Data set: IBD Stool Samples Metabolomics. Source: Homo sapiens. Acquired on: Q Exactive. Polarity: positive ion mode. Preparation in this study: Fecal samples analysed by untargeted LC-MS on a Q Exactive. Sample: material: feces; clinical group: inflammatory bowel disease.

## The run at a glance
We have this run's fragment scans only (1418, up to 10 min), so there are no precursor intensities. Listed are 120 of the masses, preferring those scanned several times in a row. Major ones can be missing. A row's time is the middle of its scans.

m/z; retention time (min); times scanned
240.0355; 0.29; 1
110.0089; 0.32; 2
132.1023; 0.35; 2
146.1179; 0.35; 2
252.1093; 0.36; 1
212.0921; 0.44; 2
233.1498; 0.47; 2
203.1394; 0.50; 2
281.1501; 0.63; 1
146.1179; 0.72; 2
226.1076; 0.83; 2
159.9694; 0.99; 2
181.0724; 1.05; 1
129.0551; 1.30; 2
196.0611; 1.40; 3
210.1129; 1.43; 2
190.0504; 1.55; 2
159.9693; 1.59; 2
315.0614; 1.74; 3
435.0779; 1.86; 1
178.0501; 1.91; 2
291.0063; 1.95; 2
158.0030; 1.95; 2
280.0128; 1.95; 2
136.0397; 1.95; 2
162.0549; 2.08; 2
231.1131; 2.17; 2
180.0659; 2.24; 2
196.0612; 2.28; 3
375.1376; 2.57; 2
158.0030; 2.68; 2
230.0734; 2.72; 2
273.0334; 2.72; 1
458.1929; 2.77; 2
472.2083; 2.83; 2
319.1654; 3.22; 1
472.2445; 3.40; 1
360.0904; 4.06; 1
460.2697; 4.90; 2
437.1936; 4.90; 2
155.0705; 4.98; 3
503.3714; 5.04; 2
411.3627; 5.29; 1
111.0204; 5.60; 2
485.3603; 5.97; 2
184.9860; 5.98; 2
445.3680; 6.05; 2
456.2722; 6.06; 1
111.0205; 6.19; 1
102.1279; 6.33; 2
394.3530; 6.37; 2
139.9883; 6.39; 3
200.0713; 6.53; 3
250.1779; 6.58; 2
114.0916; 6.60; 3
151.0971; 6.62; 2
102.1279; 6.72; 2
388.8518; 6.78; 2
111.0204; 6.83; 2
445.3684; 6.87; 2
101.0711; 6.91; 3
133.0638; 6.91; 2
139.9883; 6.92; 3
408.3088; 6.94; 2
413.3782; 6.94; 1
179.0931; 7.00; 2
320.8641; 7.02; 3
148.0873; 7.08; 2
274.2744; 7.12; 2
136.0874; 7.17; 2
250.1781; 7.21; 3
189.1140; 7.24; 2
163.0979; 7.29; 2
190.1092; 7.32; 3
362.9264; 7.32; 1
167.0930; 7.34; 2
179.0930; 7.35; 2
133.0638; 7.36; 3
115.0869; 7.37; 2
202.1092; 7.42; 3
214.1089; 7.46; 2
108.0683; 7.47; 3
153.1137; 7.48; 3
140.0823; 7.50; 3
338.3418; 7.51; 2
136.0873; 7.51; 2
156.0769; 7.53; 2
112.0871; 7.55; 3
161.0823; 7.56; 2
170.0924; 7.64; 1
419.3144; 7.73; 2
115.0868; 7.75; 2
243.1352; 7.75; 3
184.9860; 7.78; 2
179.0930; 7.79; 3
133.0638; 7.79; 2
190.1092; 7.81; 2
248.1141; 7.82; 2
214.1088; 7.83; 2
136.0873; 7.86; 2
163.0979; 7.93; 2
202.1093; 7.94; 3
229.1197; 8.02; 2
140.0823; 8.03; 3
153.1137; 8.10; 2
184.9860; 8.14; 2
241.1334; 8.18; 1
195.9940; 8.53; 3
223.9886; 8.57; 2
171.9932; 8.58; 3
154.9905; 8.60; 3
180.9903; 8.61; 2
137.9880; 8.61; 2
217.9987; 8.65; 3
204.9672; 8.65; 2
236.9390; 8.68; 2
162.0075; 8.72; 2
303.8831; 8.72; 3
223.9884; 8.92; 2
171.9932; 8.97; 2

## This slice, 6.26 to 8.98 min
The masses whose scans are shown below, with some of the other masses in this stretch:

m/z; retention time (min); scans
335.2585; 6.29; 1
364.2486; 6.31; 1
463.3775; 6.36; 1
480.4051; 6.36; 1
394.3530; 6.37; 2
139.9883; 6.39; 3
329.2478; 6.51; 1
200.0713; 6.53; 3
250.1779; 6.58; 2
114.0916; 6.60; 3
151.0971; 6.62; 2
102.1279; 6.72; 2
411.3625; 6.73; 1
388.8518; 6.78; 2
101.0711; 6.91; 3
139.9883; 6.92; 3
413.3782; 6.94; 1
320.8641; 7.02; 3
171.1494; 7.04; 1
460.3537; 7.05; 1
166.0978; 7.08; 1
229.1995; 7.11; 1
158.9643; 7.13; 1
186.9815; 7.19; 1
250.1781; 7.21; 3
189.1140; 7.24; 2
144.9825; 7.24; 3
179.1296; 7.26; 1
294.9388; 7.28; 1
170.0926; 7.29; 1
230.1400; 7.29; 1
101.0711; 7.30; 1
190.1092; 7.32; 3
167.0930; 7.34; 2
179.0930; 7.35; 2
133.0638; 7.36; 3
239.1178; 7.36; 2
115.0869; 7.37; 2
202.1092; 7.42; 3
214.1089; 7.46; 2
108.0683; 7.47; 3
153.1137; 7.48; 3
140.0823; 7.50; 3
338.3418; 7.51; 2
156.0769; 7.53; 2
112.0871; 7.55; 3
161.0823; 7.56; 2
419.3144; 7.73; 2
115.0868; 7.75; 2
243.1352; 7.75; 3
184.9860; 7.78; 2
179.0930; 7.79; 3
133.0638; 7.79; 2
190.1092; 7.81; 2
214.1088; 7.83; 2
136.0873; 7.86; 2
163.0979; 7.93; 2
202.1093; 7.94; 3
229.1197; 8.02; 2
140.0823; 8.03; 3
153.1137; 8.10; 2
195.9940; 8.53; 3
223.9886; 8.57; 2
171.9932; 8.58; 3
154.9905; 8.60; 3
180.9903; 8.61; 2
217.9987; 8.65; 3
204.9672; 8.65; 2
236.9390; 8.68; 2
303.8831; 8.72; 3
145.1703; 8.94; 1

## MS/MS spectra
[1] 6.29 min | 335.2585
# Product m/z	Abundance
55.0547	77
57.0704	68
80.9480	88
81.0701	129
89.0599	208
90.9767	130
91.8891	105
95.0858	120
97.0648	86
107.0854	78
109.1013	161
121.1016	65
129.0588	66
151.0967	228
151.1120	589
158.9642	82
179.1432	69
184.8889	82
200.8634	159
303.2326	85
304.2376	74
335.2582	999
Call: Ion formula C21H35O3+; adduct and structure open.
Peak assignments:
- m/z 335.2582 C21H35O3+ (precursor)
- m/z 303.2326 C20H31O2+ (CH4O lost)
- m/z 179.1432 C12H19O+
- m/z 151.1120 C10H15O+
- m/z 121.1016 C9H13+
- m/z 109.1013 C8H13+
- m/z 107.0854 C8H11+
- m/z 97.0648 C6H9O+
- m/z 95.0858 C7H11+
- m/z 81.0701 C6H9+
- m/z 57.0704 C4H9+
- m/z 55.0547 C4H7+

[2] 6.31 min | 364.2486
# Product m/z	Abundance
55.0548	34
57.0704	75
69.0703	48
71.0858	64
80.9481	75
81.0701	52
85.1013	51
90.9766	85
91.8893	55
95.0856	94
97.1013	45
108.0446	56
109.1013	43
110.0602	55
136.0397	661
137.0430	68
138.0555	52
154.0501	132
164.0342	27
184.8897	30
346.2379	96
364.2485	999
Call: Ion formula C21H34NO4+; adduct and structure open.
Peak assignments:
- m/z 364.2485 C21H34NO4+ (precursor)
- m/z 346.2379 C21H32NO3+ (H2O lost)
- m/z 164.0342 C8H6NO3+
- m/z 154.0501 C7H8NO3+
- m/z 138.0555 C7H8NO2+
- m/z 136.0397 C7H6NO2+
- m/z 110.0602 C6H8NO+
- m/z 109.1013 C8H13+
- m/z 108.0446 C6H6NO+
- m/z 97.1013 C7H13+
- m/z 95.0856 C7H11+
- m/z 85.1013 C6H13+
- m/z 81.0701 C6H9+
- m/z 71.0858 C5H11+
- m/z 69.0703 C5H9+
- m/z 57.0704 C4H9+
- m/z 55.0548 C4H7+

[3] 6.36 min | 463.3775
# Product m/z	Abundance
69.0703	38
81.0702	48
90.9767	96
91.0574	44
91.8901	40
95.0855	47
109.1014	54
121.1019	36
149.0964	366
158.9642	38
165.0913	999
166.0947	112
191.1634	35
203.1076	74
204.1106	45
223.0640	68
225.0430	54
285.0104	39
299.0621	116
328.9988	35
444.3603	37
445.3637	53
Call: Likely formula C29H50O4 ([M+H]+, ion C29H51O4+).
Peak assignments:
- m/z 203.1076 C13H15O2+
- m/z 165.0913 C10H13O2+
- m/z 149.0964 C10H13O+
- m/z 109.1014 C8H13+
- m/z 95.0855 C7H11+
- m/z 81.0702 C6H9+

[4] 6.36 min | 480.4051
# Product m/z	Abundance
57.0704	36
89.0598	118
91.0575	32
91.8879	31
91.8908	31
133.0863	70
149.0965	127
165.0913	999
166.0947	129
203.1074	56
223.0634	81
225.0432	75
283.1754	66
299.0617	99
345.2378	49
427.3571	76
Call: Appears at about the same time as scan 3, and together they fit one molecule, C29H50O4, as [M+H]+ there and [M+NH4]+ here. That would make the ion C29H54NO4+.
Structure candidates for C29H50O4 [M+NH4]+, most likely first:
- Cc1c(C)c2c(c(C)c1O)CC(O)C(C)(CCCC(C)CCCC(C)CCCC(C)CO)O2 (in silico) (0.07)
- Cc1c(C)c2c(c(C)c1O)CCC(C)(CCCC(C)CC(O)CC(C)CCCC(C)(C)O)O2 (0.05)
- Cc1c(C)c2c(c(C)c1O)CC(OO)C(C)(CCCC(C)CCCC(C)CCCC(C)C)O2 (0.04)
- Cc1c(C)c2c(c(C)c1O)CCC(C)(CCCC(C)CCCC(C)(O)CCCC(C)(C)O)O2 (0.04)
- other (0.80)
Peak assignments:
- m/z 427.3571 C29H47O2+ (2 H2O + NH3 lost)
- m/z 203.1074 C13H15O2+
- m/z 165.0913 C10H13O2+
- m/z 149.0965 C10H13O+

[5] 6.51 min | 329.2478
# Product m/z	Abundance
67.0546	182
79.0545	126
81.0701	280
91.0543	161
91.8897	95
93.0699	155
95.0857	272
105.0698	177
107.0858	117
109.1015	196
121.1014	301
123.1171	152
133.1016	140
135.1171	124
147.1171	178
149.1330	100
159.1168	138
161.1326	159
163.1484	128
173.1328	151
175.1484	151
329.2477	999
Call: Ion formula C22H33O2+; adduct and structure open.
Peak assignments:
- m/z 329.2477 C22H33O2+ (precursor)
- m/z 175.1484 C13H19+
- m/z 173.1328 C13H17+
- m/z 163.1484 C12H19+
- m/z 161.1326 C12H17+
- m/z 159.1168 C12H15+
- m/z 149.1330 C11H17+
- m/z 147.1171 C11H15+
- m/z 135.1171 C10H15+
- m/z 133.1016 C10H13+
- m/z 123.1171 C9H15+
- m/z 121.1014 C9H13+
- m/z 109.1015 C8H13+
- m/z 107.0858 C8H11+
- m/z 105.0698 C8H9+
- m/z 95.0857 C7H11+
- m/z 93.0699 C7H9+
- m/z 91.0543 C7H7+
- m/z 81.0701 C6H9+
- m/z 79.0545 C6H7+
- m/z 67.0546 C5H7+

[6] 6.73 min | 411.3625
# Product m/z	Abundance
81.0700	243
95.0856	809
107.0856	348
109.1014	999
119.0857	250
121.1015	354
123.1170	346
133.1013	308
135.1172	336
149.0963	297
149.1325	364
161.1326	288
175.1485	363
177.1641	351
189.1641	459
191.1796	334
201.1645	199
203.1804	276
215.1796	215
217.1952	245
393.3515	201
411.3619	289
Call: Ion formula C29H47O+; adduct and structure open.
Peak assignments:
- m/z 411.3619 C29H47O+ (precursor)
- m/z 393.3515 C29H45+ (H2O lost)
- m/z 217.1952 C16H25+
- m/z 215.1796 C16H23+
- m/z 203.1804 C15H23+
- m/z 201.1645 C15H21+
- m/z 191.1796 C14H23+
- m/z 189.1641 C14H21+
- m/z 177.1641 C13H21+
- m/z 175.1485 C13H19+
- m/z 161.1326 C12H17+
- m/z 149.1325 C11H17+
- m/z 149.0963 C10H13O+
- m/z 135.1172 C10H15+
- m/z 133.1013 C10H13+
- m/z 123.1170 C9H15+
- m/z 121.1015 C9H13+
- m/z 119.0857 C9H11+
- m/z 109.1014 C8H13+
- m/z 107.0856 C8H11+
- m/z 95.0856 C7H11+
- m/z 81.0700 C6H9+

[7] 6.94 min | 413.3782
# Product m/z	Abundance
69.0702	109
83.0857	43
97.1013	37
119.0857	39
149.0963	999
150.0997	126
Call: Ion formula C29H49O+; adduct and structure open. Class: Prenol lipids.
Peak assignments:
- m/z 149.0963 C10H13O+
- m/z 83.0857 C6H11+
- m/z 69.0702 C5H9+

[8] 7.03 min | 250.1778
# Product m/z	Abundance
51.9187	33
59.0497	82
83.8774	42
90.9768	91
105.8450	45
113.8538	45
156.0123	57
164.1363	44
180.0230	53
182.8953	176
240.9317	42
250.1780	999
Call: Ion formula C13H25NNaO2+; adduct and structure open. Another ion of the same compound would help confirm this.

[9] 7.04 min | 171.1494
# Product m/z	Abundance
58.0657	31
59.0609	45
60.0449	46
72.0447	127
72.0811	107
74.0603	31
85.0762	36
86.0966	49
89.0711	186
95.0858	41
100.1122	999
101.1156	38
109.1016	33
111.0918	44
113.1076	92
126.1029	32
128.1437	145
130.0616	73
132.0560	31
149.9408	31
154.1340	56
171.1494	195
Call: Likely formula C9H18N2O ([M+H]+, ion C9H19N2O+).
Structure candidates for C9H18N2O [M+H]+, most likely first:
- 3-amino-N-cyclohexylpropanamide, NCCC(=O)NC1CCCCC1 (0.04)
- 1-Cyclohexyl-3-ethylurea, CCNC(=O)NC1CCCCC1 (0.04)
- 2-amino-N-cyclohexylpropanamide, CC(N)C(=O)NC1CCCCC1 (0.03)
- other (0.89)
Peak assignments:
- m/z 171.1494 C9H19N2O+ (precursor)
- m/z 128.1437 C8H18N+ (HNCO lost)
- m/z 113.1076 C6H13N2+ (C3H6O lost)
- m/z 111.0918 C6H11N2+ (C3H8O lost)
- m/z 100.1122 C6H14N+ (C3H5NO lost)
- m/z 95.0858 C7H11+ (C2H8N2O lost)
- m/z 89.0711 C3H9N2O+ (C6H10 lost)
- m/z 86.0966 C5H12N+ (C4H7NO lost)
- m/z 72.0811 C4H10N+ (C5H9NO lost)
- m/z 72.0447 C3H6NO+ (C6H13N lost)
- m/z 60.0449 C2H6NO+
- m/z 59.0609 C2H7N2+

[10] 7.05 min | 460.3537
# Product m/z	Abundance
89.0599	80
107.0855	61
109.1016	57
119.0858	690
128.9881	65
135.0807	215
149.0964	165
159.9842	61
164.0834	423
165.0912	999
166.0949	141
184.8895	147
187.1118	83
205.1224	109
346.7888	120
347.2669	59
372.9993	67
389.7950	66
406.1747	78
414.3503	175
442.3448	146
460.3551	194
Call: Formula only (level 4): C27H45N3O3, [M+H]+.
Peak assignments:
- m/z 460.3551 C27H46N3O3+ (precursor)
- m/z 442.3448 C27H44N3O2+ (H2O lost)
- m/z 205.1224 C13H17O2+
- m/z 187.1118 C13H15O+
- m/z 165.0912 C10H13O2+
- m/z 164.0834 C10H12O2+•
- m/z 149.0964 C10H13O+
- m/z 135.0807 C9H11O+
- m/z 119.0858 C9H11+
- m/z 109.1016 C8H13+
- m/z 107.0855 C8H11+

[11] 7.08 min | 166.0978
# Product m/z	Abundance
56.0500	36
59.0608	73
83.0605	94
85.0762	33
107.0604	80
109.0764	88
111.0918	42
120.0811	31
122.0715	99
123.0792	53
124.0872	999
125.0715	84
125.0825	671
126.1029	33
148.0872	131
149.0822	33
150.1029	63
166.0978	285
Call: Likely formula C8H11N3O ([M+H]+, ion C8H12N3O+).
Structure candidates for C8H11N3O [M+H]+, most likely first:
- N-(2,5-dimethylpyrimidin-4-yl)acetamide, CC(=O)Nc1nc(C)ncc1C (in silico) (0.09)
- CC(=O)Nc1cnc(C)nc1C (in silico) (0.04)
- CC(=O)Nc1nc(C)cnc1C (in silico) (0.04)
- other (0.83)
Peak assignments:
- m/z 166.0978 C8H12N3O+ (precursor)
- m/z 148.0872 C8H10N3+ (H2O lost)
- m/z 125.0715 C6H9N2O+ (C2H3N lost)
- m/z 124.0872 C6H10N3+ (C2H2O lost)
- m/z 122.0715 C6H8N3+ (C2H4O lost)
- m/z 111.0918 C6H11N2+ (C2HNO lost)
- m/z 109.0764 C6H9N2+ (C2H3NO lost)
- m/z 107.0604 C6H7N2+ (C2H5NO lost)
- m/z 83.0605 C4H7N2+ (C4H5NO lost)
- m/z 59.0608 C2H7N2+

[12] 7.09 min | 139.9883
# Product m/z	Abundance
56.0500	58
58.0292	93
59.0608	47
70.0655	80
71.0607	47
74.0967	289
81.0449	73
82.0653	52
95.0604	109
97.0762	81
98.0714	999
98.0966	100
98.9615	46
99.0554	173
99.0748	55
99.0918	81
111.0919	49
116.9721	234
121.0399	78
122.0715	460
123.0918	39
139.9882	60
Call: No confident formula. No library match.

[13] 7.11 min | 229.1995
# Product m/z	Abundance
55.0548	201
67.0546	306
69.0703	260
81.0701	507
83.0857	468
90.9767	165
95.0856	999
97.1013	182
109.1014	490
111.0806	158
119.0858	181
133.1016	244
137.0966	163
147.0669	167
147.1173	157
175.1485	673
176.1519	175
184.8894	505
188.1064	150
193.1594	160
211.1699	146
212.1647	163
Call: [M+H]+ of C13H25NO2; a weak lead is 13-aminotridec-8-enoic acid, NCCCCC=CCCCCCCC(=O)O or something close to it. Class: Fatty Acyls. What was isolated is the M+1 isotope of that ion.

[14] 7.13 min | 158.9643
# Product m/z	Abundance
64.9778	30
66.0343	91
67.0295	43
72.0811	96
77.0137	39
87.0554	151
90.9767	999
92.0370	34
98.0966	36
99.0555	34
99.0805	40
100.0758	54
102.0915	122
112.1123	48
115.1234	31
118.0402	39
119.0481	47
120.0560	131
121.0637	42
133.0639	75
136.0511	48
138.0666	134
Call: No confident formula. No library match.

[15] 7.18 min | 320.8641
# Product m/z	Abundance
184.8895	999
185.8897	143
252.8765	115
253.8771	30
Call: Reads as inorganic or metal-containing ion.

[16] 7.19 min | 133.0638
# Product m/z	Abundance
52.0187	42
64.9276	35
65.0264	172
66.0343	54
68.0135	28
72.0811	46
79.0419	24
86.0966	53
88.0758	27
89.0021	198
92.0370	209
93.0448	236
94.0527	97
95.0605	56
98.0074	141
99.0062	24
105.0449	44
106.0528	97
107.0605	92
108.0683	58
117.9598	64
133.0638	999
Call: Losses from the precursor: HCN to 106.0528. By mass alone: 105.0449 C6H5N2+, 93.0448 C5H5N2+, 86.0966 C5H12N+, 72.0811 C4H10N+, 66.0343 C4H4N+. No confident formula. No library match.

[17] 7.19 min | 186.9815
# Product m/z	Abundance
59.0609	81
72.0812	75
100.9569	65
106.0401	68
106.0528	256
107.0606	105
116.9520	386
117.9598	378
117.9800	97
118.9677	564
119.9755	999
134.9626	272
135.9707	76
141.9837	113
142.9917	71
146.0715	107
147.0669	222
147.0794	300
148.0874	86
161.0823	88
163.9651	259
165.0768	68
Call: Reads as inorganic or metal-containing ion.

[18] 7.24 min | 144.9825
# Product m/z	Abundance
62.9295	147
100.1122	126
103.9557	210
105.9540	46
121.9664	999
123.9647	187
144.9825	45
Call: Reads as inorganic or metal-containing ion.

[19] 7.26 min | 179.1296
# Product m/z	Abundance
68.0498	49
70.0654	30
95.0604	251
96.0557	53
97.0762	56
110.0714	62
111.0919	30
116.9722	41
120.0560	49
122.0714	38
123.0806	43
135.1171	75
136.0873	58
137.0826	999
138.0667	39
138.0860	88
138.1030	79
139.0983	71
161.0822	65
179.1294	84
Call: Likely formula C9H14N4 ([M+H]+, ion C9H15N4+).
Peak assignments:
- m/z 179.1294 C9H15N4+ (precursor)
- m/z 139.0983 C6H11N4+ (C3H4 lost)
- m/z 138.1030 C7H12N3+ (C2H3N lost)
- m/z 137.0826 C6H9N4+ (C3H6 lost)
- m/z 136.0873 C7H10N3+ (C2H5N lost)
- m/z 120.0560 C6H6N3+ (C3H9N lost)
- m/z 110.0714 C5H8N3+ (C4H7N lost)
- m/z 97.0762 C5H9N2+ (C4H6N2 lost)
- m/z 96.0557 C4H6N3+ (C5H9N lost)
- m/z 95.0604 C5H7N2+ (C4H8N2 lost)
- m/z 68.0498 C4H6N+

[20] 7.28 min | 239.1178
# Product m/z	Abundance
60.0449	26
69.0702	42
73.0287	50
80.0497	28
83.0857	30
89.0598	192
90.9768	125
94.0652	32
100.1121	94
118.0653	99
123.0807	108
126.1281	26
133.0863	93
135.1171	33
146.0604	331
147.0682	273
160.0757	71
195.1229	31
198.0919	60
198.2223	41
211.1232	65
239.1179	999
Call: Likely formula C15H14N2O ([M+H]+, ion C15H15N2O+). A better scan would help confirm this.
Structure candidates for C15H14N2O [M+H]+, most likely first:
- 1-methyl-3-(pyridin-4-ylmethyl)-3H-indol-2-one, CN1C(=O)C(Cc2ccncc2)c2ccccc21 (0.08)
- 1-methyl-3-(pyridin-3-ylmethyl)-3H-indol-2-one, CN1C(=O)C(Cc2cccnc2)c2ccccc21 (0.03)
- other (0.89)
Peak assignments:
- m/z 239.1179 C15H15N2O+ (precursor)
- m/z 211.1232 C14H15N2+ (CO lost)
- m/z 198.0919 C13H12NO+ (C2H3N lost)
- m/z 160.0757 C10H10NO+ (C5H5N lost)
- m/z 147.0682 C9H9NO+•
- m/z 146.0604 C9H8NO+ (C6H7N lost)
- m/z 123.0807 C8H11O+
- m/z 118.0653 C8H8N+
- m/z 94.0652 C6H8N+
- m/z 80.0497 C5H6N+
- m/z 69.0702 C5H9+
- m/z 60.0449 C2H6NO+

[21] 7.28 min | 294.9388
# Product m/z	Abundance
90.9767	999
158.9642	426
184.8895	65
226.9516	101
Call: Reads as salt cluster ion.

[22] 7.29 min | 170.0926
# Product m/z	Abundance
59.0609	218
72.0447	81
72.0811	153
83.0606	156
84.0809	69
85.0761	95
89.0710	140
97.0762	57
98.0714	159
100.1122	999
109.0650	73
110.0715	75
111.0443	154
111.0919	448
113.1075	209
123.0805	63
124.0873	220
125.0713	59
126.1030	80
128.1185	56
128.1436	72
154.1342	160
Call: Likely formula C7H11N3O2 ([M+H]+, ion C7H12N3O2+).
Structure candidates, most likely first:
- 1-Methyl-L-histidine, Cn1cnc(CC(N)C(=O)O)c1 as [M+H]+ (0.06)
- 3-methylhistidine, C[n+]1c[nH]cc1CC(N)C(=O)O as [M+H]+ (0.06)
- 2-(1H-imidazol-5-ylmethylamino)propanoic acid, CC(NCc1cnc[nH]1)C(=O)O as [M+H]+ (0.04)
- other (0.84)
Peak assignments:
- m/z 126.1030 C6H12N3+ (CO2 lost)
- m/z 125.0713 C6H9N2O+ (CH3NO lost)
- m/z 124.0873 C6H10N3+ (CH2O2 lost)
- m/z 111.0919 C6H11N2+ (CHNO2 lost)
- m/z 111.0443 C6H7O2+ (CH5N3 lost)
- m/z 110.0715 C5H8N3+ (C2H4O2 lost)
- m/z 98.0714 C4H8N3+ (C3H4O2 lost)
- m/z 97.0762 C5H9N2+ (C2H3NO2 lost)
- m/z 89.0710 C3H9N2O+ (C4H3NO lost)
- m/z 85.0761 C4H9N2+ (C3H3NO2 lost)
- m/z 84.0809 C5H10N+ (C2H2N2O2 lost)
- m/z 83.0606 C4H7N2+ (C3H5NO2 lost)
- m/z 72.0811 C4H10N+ (C3H2N2O2 lost)
- m/z 72.0447 C3H6NO+ (C4H6N2O lost)
- m/z 59.0609 C2H7N2+

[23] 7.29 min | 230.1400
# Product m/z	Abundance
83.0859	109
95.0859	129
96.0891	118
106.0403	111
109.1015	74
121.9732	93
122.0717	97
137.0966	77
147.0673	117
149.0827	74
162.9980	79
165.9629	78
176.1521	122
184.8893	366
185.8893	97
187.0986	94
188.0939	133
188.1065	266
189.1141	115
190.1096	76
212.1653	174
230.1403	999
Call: Ion formula probably C12H16N5+. Another ion of the same compound would help confirm this.
Peak assignments:
- m/z 230.1403 C12H16N5+ (precursor)
- m/z 189.1141 C10H13N4+ (C2H3N lost)
- m/z 188.1065 C10H12N4+•
- m/z 188.0939 C9H10N5+ (C3H6 lost)
- m/z 187.0986 C10H11N4+ (C2H5N lost)
- m/z 149.0827 C7H9N4+ (C5H7N lost)
- m/z 147.0673 C7H7N4+ (C5H9N lost)
- m/z 122.0717 C6H8N3+
- m/z 109.1015 C8H13+
- m/z 106.0403 C5H4N3+
- m/z 95.0859 C7H11+
- m/z 83.0859 C6H11+

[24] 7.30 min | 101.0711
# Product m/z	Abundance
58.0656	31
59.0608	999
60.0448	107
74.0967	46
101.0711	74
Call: Likely formula C4H8N2O ([M+H]+, ion C4H9N2O+).
Peak assignments:
- m/z 101.0711 C4H9N2O+ (precursor)
- m/z 60.0448 C2H6NO+ (C2H3N lost)
- m/z 59.0608 C2H7N2+ (C2H2O lost)

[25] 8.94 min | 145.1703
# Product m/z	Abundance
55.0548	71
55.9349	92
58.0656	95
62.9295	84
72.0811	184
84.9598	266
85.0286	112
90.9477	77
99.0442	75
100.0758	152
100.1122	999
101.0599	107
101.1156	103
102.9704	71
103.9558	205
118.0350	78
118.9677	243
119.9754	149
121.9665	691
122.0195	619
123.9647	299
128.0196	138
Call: Likely formula C8H20N2 ([M+H]+, ion C8H21N2+). Some main peaks are unassigned, so the spectrum may be mixed.

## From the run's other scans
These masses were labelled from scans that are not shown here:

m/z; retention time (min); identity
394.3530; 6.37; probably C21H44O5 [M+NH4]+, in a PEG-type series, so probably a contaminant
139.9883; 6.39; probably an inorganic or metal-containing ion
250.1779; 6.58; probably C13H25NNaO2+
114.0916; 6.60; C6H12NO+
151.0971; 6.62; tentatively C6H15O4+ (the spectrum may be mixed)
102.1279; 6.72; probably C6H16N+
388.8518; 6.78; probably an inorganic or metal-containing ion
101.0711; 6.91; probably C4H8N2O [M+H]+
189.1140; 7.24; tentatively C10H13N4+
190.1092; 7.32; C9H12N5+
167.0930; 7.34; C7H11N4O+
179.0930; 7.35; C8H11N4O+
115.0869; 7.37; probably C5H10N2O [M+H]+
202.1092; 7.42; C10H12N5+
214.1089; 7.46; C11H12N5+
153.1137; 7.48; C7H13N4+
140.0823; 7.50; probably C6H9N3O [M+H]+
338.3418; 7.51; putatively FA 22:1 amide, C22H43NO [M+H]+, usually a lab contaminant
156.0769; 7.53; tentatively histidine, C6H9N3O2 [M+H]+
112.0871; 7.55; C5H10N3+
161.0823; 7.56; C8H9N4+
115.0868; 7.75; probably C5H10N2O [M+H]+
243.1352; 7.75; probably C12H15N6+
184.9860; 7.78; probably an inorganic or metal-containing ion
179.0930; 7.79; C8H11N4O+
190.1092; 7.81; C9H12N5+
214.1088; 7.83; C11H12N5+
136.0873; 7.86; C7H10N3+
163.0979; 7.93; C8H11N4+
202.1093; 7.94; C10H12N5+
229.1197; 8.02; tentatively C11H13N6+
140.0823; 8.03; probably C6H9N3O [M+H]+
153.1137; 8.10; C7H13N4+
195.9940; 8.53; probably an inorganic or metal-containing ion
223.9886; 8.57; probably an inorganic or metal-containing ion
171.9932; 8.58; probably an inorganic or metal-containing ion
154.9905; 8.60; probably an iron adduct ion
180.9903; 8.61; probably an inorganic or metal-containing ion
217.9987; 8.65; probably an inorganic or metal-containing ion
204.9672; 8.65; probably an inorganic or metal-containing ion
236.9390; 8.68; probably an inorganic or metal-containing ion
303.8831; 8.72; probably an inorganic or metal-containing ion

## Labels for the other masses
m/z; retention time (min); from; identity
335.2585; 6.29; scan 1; C21H35O3+
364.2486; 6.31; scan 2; C21H34NO4+
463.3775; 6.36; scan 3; probably C29H50O4 [M+H]+
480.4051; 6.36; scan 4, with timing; probably [M+NH4]+ of the molecule that gives 463.3775 (C29H50O4)
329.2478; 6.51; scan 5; C22H33O2+
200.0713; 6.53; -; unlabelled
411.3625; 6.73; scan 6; C29H47O+
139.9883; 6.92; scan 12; unlabelled
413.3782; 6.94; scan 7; C29H49O+
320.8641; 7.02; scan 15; probably an inorganic or metal-containing ion
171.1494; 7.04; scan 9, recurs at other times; probably C9H18N2O [M+H]+ (perhaps background, or a peak's tail)
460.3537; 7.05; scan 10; probably C27H45N3O3 [M+H]+
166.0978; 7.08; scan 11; probably C8H11N3O [M+H]+
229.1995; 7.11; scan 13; perhaps an isotope peak of C13H26NO2+
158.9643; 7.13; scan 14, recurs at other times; unlabelled (perhaps background, or a peak's tail)
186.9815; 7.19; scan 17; probably an inorganic or metal-containing ion
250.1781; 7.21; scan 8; probably C13H25NNaO2+
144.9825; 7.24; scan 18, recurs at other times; probably an inorganic or metal-containing ion (perhaps background, or a peak's tail)
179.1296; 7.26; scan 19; probably C9H14N4 [M+H]+
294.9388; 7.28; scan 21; probably a salt cluster ion
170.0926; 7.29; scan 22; probably C7H11N3O2 [M+H]+
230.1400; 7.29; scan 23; tentatively C12H16N5+
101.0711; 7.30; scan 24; probably C4H8N2O [M+H]+
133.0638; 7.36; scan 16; unlabelled
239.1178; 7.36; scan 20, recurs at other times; probably C15H14N2O [M+H]+ (perhaps background, or a peak's tail)
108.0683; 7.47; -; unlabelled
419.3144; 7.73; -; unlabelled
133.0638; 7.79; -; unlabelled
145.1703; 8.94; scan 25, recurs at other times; probably C8H20N2 [M+H]+ (the spectrum may be mixed) (perhaps background, or a peak's tail)

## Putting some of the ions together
- At 6.36 min, 2 masses probably come from one molecule, C29H50O4: 463.3775 [M+H]+ and 480.4051 [M+NH4]+.